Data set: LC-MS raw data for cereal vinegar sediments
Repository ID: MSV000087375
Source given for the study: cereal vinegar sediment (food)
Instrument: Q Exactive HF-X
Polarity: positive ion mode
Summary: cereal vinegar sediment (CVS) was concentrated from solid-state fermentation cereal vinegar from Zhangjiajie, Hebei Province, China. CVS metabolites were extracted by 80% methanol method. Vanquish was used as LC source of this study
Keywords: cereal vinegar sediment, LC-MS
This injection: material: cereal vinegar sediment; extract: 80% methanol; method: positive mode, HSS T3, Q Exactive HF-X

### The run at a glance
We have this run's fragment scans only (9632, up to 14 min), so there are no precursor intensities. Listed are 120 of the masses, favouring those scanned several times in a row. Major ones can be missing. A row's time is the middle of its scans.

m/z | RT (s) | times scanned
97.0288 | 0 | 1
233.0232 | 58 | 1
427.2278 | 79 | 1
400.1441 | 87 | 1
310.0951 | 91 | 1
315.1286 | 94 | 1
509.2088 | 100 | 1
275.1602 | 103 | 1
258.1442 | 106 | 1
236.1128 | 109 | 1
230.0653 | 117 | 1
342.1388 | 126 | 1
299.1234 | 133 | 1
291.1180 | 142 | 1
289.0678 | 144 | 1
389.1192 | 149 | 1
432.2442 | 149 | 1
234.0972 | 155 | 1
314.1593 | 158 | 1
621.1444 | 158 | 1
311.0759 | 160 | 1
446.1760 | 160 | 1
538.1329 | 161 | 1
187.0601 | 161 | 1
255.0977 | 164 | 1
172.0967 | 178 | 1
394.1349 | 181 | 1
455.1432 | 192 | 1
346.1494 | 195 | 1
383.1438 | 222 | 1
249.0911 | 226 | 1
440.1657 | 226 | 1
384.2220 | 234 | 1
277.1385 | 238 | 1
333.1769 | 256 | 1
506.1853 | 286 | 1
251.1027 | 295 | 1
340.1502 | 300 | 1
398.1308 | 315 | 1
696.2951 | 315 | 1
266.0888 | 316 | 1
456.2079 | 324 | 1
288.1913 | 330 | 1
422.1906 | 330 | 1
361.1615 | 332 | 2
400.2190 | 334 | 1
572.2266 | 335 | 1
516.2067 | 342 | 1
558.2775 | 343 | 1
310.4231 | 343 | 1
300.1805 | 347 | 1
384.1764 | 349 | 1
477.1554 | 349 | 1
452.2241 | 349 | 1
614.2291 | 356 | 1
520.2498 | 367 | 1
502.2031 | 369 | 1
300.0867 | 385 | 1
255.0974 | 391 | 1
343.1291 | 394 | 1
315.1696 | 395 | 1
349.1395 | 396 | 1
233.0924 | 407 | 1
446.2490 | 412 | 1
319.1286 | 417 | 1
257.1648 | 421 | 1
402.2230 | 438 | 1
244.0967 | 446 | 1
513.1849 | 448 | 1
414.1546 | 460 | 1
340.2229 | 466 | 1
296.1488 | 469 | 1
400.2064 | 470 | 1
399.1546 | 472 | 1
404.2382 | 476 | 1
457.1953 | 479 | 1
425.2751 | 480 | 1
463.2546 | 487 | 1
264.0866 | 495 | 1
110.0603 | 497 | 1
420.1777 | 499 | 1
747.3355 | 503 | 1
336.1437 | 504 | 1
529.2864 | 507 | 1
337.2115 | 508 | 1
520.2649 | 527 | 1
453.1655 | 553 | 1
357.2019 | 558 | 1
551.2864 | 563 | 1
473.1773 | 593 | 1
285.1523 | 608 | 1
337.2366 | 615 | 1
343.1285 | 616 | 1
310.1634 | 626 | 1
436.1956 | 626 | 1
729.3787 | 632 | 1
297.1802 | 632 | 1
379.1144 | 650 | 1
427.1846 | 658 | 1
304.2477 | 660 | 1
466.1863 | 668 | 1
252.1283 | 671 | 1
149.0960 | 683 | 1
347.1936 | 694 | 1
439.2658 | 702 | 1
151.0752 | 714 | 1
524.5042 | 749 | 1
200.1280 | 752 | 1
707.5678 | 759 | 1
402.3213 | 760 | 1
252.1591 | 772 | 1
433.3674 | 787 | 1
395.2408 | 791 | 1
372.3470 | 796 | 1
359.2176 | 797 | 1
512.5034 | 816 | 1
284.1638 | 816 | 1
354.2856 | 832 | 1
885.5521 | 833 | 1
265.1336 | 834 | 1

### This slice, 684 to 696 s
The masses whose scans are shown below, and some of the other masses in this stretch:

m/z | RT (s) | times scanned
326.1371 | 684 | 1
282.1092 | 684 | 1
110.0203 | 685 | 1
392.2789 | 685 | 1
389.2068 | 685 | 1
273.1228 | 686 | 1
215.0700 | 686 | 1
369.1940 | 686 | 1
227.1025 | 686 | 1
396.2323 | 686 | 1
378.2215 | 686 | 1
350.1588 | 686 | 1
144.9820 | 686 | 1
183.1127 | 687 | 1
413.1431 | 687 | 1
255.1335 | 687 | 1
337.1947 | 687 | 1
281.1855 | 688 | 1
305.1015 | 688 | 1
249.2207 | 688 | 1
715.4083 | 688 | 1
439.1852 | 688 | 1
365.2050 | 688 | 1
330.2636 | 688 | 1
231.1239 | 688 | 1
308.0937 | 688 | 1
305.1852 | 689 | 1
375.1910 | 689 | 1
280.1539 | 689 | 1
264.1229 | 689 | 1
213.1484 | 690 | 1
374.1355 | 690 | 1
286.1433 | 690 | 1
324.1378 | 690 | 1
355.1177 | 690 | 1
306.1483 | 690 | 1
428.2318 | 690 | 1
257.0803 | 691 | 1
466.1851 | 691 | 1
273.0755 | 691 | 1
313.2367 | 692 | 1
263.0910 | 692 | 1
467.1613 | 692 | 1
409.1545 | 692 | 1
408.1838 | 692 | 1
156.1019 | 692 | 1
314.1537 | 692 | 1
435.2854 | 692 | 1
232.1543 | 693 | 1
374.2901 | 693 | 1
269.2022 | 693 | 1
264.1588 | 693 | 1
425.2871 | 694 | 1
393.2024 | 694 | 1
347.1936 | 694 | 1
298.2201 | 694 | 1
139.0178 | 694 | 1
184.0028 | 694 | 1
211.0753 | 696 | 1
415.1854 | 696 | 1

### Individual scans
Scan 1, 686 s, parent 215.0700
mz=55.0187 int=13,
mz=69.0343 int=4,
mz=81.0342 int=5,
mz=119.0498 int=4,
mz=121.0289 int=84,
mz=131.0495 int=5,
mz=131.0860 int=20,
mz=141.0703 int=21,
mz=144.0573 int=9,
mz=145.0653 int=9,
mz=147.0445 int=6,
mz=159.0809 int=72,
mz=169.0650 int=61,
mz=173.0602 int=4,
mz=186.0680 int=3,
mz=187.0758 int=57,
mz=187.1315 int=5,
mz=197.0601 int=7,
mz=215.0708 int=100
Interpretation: Ion C13H11O3+, likely [M+H]+ of C13H10O3; structure open. (p = 0.97).
Assigned peaks: 215.0708 C13H11O3+ (precursor); 197.0601 C13H9O2+ (loss of H2O); 187.0758 C12H11O2+ (loss of CO); 173.0602 C11H9O2+ (loss of C2H2O); 169.0650 C12H9O+ (loss of CH2O2); 159.0809 C11H11O+ (loss of C2O2); 147.0445 C9H7O2+ (loss of C4H4O); 145.0653 C10H9O+ (loss of C3H2O2); 144.0573 C10H8O+•; 141.0703 C11H9+ (loss of C2H2O3); 131.0860 C10H11+ (loss of C3O3); 131.0495 C9H7O+ (loss of C4H4O2); 121.0289 C7H5O2+ (loss of C6H6O); 119.0498 C8H7O+ (loss of C5H4O2); 81.0342 C5H5O+; 69.0343 C4H5O+; 55.0187 C3H3O+

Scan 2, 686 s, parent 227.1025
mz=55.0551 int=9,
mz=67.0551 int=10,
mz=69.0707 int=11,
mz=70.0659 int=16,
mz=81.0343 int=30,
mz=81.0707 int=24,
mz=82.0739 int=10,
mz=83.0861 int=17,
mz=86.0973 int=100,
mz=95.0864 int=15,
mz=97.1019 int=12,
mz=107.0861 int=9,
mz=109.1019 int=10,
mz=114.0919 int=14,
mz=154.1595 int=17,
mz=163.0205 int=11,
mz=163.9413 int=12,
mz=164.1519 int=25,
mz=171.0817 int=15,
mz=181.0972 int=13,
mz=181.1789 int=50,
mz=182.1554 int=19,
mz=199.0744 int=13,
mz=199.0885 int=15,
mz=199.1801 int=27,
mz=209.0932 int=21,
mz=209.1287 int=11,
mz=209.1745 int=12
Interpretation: Ion formula C10H15N2O4+; adduct and structure open. (p = 0.92).
Assigned peaks: 209.0932 C10H13N2O3+ (loss of H2O); 181.0972 C9H13N2O2+ (loss of CH2O2); 114.0919 C6H12NO+; 109.1019 C8H13+; 107.0861 C8H11+; 97.1019 C7H13+; 95.0864 C7H11+; 86.0973 C5H12N+; 83.0861 C6H11+; 81.0707 C6H9+; 81.0343 C5H5O+; 70.0659 C4H8N+; 69.0707 C5H9+; 67.0551 C5H7+; 55.0551 C4H7+

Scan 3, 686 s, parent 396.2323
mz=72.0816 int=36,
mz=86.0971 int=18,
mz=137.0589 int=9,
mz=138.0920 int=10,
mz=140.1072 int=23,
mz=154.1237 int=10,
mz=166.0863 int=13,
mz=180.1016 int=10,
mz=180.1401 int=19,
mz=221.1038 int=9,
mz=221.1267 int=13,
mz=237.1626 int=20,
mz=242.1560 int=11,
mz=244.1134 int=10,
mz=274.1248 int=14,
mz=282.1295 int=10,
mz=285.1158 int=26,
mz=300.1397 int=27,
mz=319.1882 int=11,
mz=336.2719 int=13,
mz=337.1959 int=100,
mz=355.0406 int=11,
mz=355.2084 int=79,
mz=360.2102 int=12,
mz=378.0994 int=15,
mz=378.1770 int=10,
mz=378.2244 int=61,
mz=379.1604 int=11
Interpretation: Neutral losses: H2O to 378.2244. Formula candidates: C28H30NO+ 0.95. The first would be C28H29NO as [M+H]+. If C28H30NO+: assigned product ions: 378.2244 C28H28N+, 355.2084 C26H27O+, 337.1959 C26H25+, 300.1397 C21H18NO+, 282.1295 C21H16N+, 274.1248 C19H16NO+, 244.1134 C18H14N+, 242.1560 C16H20NO+, 180.1401 C11H18NO+, 154.1237 C9H16NO+, 140.1072 C8H14NO+, 138.0920 C8H12NO+, 86.0971 C5H12N+, 72.0816 C4H10N+.

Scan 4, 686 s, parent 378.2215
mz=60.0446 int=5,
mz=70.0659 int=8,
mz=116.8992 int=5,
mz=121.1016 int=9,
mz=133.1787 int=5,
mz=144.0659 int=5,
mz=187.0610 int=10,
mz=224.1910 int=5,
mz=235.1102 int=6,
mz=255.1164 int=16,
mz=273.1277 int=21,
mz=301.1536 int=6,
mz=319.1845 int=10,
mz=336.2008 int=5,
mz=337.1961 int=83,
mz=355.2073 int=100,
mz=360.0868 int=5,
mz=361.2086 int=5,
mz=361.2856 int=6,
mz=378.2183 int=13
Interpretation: Small ions: 121.1016 C9H13+, 70.0659 C4H8N+.

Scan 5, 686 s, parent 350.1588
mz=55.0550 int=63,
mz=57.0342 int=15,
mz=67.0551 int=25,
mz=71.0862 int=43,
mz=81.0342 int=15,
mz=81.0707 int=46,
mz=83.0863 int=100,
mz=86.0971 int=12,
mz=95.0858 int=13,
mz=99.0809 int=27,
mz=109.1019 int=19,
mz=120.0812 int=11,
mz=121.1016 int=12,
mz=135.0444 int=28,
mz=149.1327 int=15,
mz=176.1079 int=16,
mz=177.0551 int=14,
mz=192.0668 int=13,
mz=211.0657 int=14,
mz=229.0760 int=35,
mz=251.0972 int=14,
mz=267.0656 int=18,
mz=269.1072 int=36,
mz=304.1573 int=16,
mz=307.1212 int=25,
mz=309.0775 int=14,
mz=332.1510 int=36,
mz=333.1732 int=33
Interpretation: Ion C18H24NO6+, likely [M+H]+ of C18H23NO6; structure open. (p = 0.83).
Assigned peaks: 332.1510 C18H22NO5+ (loss of H2O); 192.0668 C10H10NO3+; 177.0551 C10H9O3+; 176.1079 C11H14NO+; 149.1327 C11H17+; 135.0444 C8H7O2+; 121.1016 C9H13+; 120.0812 C8H10N+; 109.1019 C8H13+; 99.0809 C6H11O+; 95.0858 C7H11+; 86.0971 C5H12N+; 83.0863 C6H11+; 81.0707 C6H9+; 81.0342 C5H5O+; 71.0862 C5H11+; 67.0551 C5H7+; 57.0342 C3H5O+; 55.0550 C4H7+

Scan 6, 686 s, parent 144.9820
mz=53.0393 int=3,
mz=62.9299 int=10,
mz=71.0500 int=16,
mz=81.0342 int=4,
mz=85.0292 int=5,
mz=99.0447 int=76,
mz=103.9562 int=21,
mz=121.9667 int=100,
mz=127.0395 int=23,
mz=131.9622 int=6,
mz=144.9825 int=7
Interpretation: Likely inorganic or metal-containing ion. This scan alone may not settle the call. (p = 0.78)

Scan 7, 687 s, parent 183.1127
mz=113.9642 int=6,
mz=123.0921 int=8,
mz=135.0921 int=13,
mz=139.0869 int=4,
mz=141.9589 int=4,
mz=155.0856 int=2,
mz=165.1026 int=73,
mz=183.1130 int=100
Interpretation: Ion formula C9H15N2O2+; adduct and structure open. (p = 0.99).
Assigned peaks: 183.1130 C9H15N2O2+ (precursor); 165.1026 C9H13N2O+ (loss of H2O); 139.0869 C7H11N2O+ (loss of C2H4O); 135.0921 C8H11N2+ (loss of CH4O2); 123.0921 C7H11N2+ (loss of C2H4O2)

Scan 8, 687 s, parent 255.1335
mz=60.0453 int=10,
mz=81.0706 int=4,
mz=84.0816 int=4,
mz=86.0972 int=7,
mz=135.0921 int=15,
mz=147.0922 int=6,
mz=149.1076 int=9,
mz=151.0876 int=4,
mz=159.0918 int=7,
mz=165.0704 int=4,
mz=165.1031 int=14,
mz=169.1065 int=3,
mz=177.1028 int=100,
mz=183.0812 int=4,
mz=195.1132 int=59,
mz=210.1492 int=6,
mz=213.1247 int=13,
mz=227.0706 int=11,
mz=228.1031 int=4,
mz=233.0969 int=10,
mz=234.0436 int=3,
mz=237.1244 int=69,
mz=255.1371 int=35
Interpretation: Ion C12H19N2O4+, likely [M+H]+ of C12H18N2O4; structure open. (p = 0.95).
Assigned peaks: 255.1371 C12H19N2O4+ (precursor); 237.1244 C12H17N2O3+ (loss of H2O); 213.1247 C10H17N2O3+ (loss of C2H2O); 195.1132 C10H15N2O2+ (loss of C2H4O2); 177.1028 C10H13N2O+ (loss of C2H6O3); 165.1031 C9H13N2O+ (loss of C3H6O3); 159.0918 C10H11N2+; 151.0876 C8H11N2O+; 149.1076 C9H13N2+; 147.0922 C9H11N2+; 135.0921 C8H11N2+; 86.0972 C5H12N+; 60.0453 C2H6NO+

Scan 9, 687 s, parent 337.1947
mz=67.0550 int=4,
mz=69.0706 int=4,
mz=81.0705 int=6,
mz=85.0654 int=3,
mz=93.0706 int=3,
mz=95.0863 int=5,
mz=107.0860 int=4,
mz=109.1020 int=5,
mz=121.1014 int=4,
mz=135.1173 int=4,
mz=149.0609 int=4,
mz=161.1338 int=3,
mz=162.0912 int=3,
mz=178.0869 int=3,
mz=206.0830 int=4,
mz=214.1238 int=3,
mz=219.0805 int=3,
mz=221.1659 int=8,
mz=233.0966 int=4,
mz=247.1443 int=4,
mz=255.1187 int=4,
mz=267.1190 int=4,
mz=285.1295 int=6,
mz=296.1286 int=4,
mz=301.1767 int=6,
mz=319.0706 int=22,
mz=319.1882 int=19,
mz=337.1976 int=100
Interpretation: Small ions: 161.1338 C12H17+, 135.1173 C10H15+, 121.1014 C9H13+, 109.1020 C8H13+, 107.0860 C8H11+, 95.0863 C7H11+, 93.0706 C7H9+, 85.0654 C5H9O+, 81.0705 C6H9+, 69.0706 C5H9+, 67.0550 C5H7+.

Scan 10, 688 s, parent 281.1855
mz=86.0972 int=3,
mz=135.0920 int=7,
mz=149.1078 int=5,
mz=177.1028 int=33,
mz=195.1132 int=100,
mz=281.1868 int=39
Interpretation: Ion formula C15H25N2O3+; adduct and structure open. (p = 0.96).
Assigned peaks: 281.1868 C15H25N2O3+ (precursor); 195.1132 C10H15N2O2+ (loss of C5H10O); 177.1028 C10H13N2O+; 149.1078 C9H13N2+; 135.0920 C8H11N2+

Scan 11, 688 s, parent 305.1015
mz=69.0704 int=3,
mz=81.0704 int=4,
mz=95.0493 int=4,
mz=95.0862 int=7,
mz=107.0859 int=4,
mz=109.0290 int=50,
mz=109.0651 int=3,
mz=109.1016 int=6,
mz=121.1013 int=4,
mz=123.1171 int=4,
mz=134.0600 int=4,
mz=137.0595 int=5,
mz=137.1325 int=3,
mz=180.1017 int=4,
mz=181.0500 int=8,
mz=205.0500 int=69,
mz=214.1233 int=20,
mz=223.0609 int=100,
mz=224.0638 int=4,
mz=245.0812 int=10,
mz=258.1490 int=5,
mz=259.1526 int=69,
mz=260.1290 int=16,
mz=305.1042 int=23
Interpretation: Ion C16H17O6+, likely [M+H]+ of C16H16O6; structure open. (p = 0.85).
Assigned peaks: 305.1042 C16H17O6+ (precursor); 245.0812 C14H13O4+ (loss of C2H4O2); 223.0609 C11H11O5+ (loss of C5H6O); 205.0500 C11H9O4+; 181.0500 C9H9O4+; 137.0595 C8H9O2+; 109.1016 C8H13+; 109.0290 C6H5O2+; 95.0862 C7H11+

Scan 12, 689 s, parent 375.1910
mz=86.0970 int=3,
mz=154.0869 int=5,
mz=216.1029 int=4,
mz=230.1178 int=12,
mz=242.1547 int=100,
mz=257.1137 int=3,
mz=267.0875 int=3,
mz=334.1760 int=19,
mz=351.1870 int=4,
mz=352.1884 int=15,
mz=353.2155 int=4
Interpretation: Ion C20H27N2O5+, likely [M+H]+ of C20H26N2O5; structure open. (p = 0.72).
Chance of each structure for C20H26N2O5 [M+H]+: 0.13 CC1CC2C(CC(=O)N2Cc2ccccc2)C1CNC(=O)COCC(=O)O; 0.03 CC(C=CC(=O)NC(CO)C(=O)O)=CC(C)C(=O)c1ccc(N(C)C)cc1; 0.84 other
Assigned peaks: 242.1547 C16H20NO+; 230.1178 C14H16NO2+; 154.0869 C8H12NO2+

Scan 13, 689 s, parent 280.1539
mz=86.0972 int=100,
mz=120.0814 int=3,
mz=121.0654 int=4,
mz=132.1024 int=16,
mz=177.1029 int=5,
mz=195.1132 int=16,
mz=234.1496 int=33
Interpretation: Ion formula C15H22NO4+; adduct and structure open. (p = 1.00). Likely class: Carboxylic acids and derivatives.
Assigned peaks: 234.1496 C14H20NO2+ (loss of CH2O2); 132.1024 C6H14NO2+; 86.0972 C5H12N+

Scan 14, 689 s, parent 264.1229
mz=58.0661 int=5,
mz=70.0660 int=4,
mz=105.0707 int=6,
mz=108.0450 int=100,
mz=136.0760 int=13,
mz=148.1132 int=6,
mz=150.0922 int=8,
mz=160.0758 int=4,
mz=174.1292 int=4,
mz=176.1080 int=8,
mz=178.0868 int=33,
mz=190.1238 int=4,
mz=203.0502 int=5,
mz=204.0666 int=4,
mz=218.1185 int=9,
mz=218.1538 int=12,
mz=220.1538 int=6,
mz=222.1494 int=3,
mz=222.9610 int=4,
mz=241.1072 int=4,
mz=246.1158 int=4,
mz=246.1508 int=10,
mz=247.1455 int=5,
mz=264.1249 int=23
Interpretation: Ion C14H18NO4+, likely [M+H]+ of C14H17NO4; structure open. (p = 0.85).
Assigned peaks: 264.1249 C14H18NO4+ (precursor); 218.1185 C13H16NO2+ (loss of CH2O2); 178.0868 C10H12NO2+ (loss of C4H6O2); 176.1080 C11H14NO+ (loss of C3H4O3); 174.1292 C12H16N+ (loss of C2H2O4); 150.0922 C9H12NO+; 148.1132 C10H14N+; 136.0760 C8H10NO+; 108.0450 C6H6NO+; 105.0707 C8H9+; 70.0660 C4H8N+; 58.0661 C3H8N+

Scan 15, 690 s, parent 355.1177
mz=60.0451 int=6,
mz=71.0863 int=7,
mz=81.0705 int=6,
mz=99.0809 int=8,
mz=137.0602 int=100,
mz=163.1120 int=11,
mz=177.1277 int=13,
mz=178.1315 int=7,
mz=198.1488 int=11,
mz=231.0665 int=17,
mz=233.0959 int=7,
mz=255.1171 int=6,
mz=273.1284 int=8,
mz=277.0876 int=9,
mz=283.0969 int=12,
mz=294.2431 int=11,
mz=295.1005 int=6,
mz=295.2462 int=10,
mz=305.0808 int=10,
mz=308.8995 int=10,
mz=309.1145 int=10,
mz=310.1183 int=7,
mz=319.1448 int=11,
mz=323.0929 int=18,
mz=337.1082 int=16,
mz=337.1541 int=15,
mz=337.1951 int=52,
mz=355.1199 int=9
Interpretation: Ion C20H19O6+, likely [M+H]+ of C20H18O6; structure open. (p = 0.93).
Assigned peaks: 355.1199 C20H19O6+ (precursor); 337.1082 C20H17O5+ (loss of H2O); 323.0929 C19H15O5+ (loss of CH4O); 309.1145 C19H17O4+ (loss of CH2O2); 283.0969 C17H15O4+ (loss of C3H4O2); 277.0876 C18H13O3+ (loss of C2H6O3); 231.0665 C13H11O4+; 137.0602 C8H9O2+; 99.0809 C6H11O+; 81.0705 C6H9+; 71.0863 C5H11+

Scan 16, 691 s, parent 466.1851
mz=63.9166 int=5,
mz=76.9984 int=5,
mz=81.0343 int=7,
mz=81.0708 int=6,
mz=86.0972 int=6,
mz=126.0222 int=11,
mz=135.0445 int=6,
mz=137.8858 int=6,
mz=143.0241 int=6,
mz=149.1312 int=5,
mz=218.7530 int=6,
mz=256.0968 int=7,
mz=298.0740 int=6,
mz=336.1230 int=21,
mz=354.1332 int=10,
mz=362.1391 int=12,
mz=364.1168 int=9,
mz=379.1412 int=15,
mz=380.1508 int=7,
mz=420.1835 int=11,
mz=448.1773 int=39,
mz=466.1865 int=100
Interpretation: Neutral losses: H2O to 448.1773. Small ions: 86.0972 C5H12N+, 81.0343 C5H5O+.

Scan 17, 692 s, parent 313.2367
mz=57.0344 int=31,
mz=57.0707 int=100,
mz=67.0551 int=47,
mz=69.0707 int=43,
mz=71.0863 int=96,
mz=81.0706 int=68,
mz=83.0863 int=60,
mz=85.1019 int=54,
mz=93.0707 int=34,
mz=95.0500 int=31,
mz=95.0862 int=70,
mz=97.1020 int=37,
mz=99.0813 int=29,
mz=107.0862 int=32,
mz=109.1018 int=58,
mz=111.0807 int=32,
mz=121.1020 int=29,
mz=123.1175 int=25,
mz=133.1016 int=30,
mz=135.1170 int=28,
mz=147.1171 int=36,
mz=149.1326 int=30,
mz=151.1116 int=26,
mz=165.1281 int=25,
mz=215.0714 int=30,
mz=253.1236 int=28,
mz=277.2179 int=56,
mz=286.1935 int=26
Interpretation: Ion formula C18H33O4+; adduct and structure open. (p = 1.00).
Assigned peaks: 277.2179 C18H29O2+ (loss of 2 H2O); 165.1281 C11H17O+; 151.1116 C10H15O+; 149.1326 C11H17+; 147.1171 C11H15+; 135.1170 C10H15+; 133.1016 C10H13+; 123.1175 C9H15+; 121.1020 C9H13+; 111.0807 C7H11O+; 109.1018 C8H13+; 107.0862 C8H11+; 99.0813 C6H11O+; 97.1020 C7H13+; 95.0862 C7H11+; 95.0500 C6H7O+; 93.0707 C7H9+; 85.1019 C6H13+; 83.0863 C6H11+; 81.0706 C6H9+; 71.0863 C5H11+; 69.0707 C5H9+; 67.0551 C5H7+; 57.0707 C4H9+; 57.0344 C3H5O+

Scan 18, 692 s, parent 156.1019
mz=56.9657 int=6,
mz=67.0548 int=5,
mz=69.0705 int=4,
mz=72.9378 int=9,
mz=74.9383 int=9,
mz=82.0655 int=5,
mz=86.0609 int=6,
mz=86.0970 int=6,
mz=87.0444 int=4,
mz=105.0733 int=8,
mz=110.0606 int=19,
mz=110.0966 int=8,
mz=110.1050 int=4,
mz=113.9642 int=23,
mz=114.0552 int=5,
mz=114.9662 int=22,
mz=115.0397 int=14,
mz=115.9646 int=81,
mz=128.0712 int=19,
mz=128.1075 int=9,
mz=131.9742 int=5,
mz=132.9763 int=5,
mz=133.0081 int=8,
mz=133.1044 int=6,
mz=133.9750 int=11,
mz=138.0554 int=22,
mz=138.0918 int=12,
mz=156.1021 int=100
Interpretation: Ion C8H14NO2+, likely [M+H]+ of C8H13NO2; structure open.

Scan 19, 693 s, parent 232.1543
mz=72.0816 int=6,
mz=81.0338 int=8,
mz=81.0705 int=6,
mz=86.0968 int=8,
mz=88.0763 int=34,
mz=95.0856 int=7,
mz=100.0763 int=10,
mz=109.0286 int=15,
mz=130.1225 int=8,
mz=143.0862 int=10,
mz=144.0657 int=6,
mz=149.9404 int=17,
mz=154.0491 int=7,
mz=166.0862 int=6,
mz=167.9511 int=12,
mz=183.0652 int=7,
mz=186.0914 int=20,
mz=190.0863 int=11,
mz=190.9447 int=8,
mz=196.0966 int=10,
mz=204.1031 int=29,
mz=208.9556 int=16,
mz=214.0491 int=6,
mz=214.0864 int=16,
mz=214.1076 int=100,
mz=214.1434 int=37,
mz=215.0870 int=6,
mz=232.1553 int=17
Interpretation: Best ion formula, uncertain: C11H22NO4+.

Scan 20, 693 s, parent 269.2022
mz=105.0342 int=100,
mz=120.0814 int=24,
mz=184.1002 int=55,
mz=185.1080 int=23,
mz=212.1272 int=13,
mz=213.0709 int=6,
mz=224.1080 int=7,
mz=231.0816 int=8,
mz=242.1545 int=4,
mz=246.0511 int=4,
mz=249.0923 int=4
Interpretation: Ion C18H25N2+, likely [M+H]+ of C18H24N2; structure open.

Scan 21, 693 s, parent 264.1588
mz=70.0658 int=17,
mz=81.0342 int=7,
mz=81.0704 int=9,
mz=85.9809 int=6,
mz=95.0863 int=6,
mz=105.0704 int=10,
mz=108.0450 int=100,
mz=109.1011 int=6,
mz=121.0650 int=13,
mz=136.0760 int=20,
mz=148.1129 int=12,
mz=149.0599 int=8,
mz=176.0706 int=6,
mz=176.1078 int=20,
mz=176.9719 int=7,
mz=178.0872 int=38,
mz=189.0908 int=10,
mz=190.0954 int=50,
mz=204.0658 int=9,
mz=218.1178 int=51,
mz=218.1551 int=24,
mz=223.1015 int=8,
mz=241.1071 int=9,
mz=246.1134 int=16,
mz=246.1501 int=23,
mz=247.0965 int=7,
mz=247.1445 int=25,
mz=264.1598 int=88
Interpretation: Ion C15H22NO3+, likely [M+H]+ of C15H21NO3; structure open. (p = 0.94).
Assigned peaks: 264.1598 C15H22NO3+ (precursor); 246.1501 C15H20NO2+ (loss of H2O); 218.1551 C14H20NO+ (loss of CH2O2); 218.1178 C13H16NO2+ (loss of C2H6O); 178.0872 C10H12NO2+ (loss of C5H10O); 176.1078 C11H14NO+ (loss of C4H8O2); 176.0706 C10H10NO2+ (loss of C5H12O); 149.0599 C9H9O2+; 148.1129 C10H14N+; 136.0760 C8H10NO+; 121.0650 C8H9O+; 109.1011 C8H13+; 108.0450 C6H6NO+; 105.0704 C8H9+; 95.0863 C7H11+; 81.0704 C6H9+; 81.0342 C5H5O+; 70.0658 C4H8N+

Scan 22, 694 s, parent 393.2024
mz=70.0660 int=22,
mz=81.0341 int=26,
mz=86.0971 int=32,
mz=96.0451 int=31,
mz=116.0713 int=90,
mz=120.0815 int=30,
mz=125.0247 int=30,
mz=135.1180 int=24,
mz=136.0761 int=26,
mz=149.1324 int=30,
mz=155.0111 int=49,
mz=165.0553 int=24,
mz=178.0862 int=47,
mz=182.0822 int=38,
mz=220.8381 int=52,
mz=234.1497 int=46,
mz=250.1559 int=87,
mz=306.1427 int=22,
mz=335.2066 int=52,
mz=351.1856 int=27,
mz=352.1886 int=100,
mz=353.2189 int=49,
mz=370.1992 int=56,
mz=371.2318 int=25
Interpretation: Small ions: 136.0761 C8H10NO+, 120.0815 C8H10N+, 116.0713 C5H10NO2+, 96.0451 C5H6NO+, 86.0971 C5H12N+, 81.0341 C5H5O+.

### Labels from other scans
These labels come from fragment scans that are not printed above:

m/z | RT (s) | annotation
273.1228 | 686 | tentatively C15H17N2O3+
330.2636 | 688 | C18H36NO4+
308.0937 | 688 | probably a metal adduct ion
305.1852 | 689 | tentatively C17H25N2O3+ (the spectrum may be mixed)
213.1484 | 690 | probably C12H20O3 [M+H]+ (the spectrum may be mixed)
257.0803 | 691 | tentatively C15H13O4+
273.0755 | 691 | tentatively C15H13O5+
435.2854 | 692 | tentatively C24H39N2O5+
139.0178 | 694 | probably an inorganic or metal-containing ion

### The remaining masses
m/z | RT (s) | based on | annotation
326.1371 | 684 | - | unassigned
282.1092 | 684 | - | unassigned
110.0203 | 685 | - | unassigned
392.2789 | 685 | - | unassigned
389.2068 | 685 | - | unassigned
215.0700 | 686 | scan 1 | probably C13H10O3 [M+H]+
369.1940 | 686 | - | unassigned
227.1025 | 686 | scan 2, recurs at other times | C10H15N2O4+ (perhaps background, or a peak's tail)
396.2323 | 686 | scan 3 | unassigned
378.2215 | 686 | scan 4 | unassigned
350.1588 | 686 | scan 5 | probably C18H23NO6 [M+H]+
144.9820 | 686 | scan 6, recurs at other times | probably an inorganic or metal-containing ion (perhaps background, or a peak's tail)
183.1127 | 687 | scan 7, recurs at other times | C9H15N2O2+ (perhaps background, or a peak's tail)
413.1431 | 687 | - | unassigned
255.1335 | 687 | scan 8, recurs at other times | probably C12H18N2O4 [M+H]+ (perhaps background, or a peak's tail)
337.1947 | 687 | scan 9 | unassigned
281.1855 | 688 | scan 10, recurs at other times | C15H25N2O3+ (perhaps background, or a peak's tail)
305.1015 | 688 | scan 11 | probably C16H16O6 [M+H]+
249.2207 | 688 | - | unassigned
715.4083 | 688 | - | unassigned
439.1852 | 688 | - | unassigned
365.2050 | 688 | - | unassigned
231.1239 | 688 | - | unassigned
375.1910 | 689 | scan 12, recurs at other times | probably C20H26N2O5 [M+H]+ (perhaps background, or a peak's tail)
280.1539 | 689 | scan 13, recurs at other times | C15H22NO4+ (perhaps background, or a peak's tail)
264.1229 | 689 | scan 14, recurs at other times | probably C14H17NO4 [M+H]+ (perhaps background, or a peak's tail)
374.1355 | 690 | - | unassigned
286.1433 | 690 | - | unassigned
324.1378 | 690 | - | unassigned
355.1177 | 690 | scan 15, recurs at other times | probably C20H18O6 [M+H]+ (perhaps background, or a peak's tail)
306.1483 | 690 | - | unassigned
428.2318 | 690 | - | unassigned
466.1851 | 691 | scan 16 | unassigned
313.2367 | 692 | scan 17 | C18H33O4+
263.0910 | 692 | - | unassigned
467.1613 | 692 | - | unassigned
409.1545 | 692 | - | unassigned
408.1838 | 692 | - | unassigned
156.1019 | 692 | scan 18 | probably C8H13NO2 [M+H]+
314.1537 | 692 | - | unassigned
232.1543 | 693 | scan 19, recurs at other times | tentatively C11H22NO4+ (perhaps background, or a peak's tail)
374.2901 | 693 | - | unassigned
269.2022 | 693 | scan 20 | probably C18H24N2 [M+H]+
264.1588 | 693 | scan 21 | probably C15H21NO3 [M+H]+
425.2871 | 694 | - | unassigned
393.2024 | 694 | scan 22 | unassigned
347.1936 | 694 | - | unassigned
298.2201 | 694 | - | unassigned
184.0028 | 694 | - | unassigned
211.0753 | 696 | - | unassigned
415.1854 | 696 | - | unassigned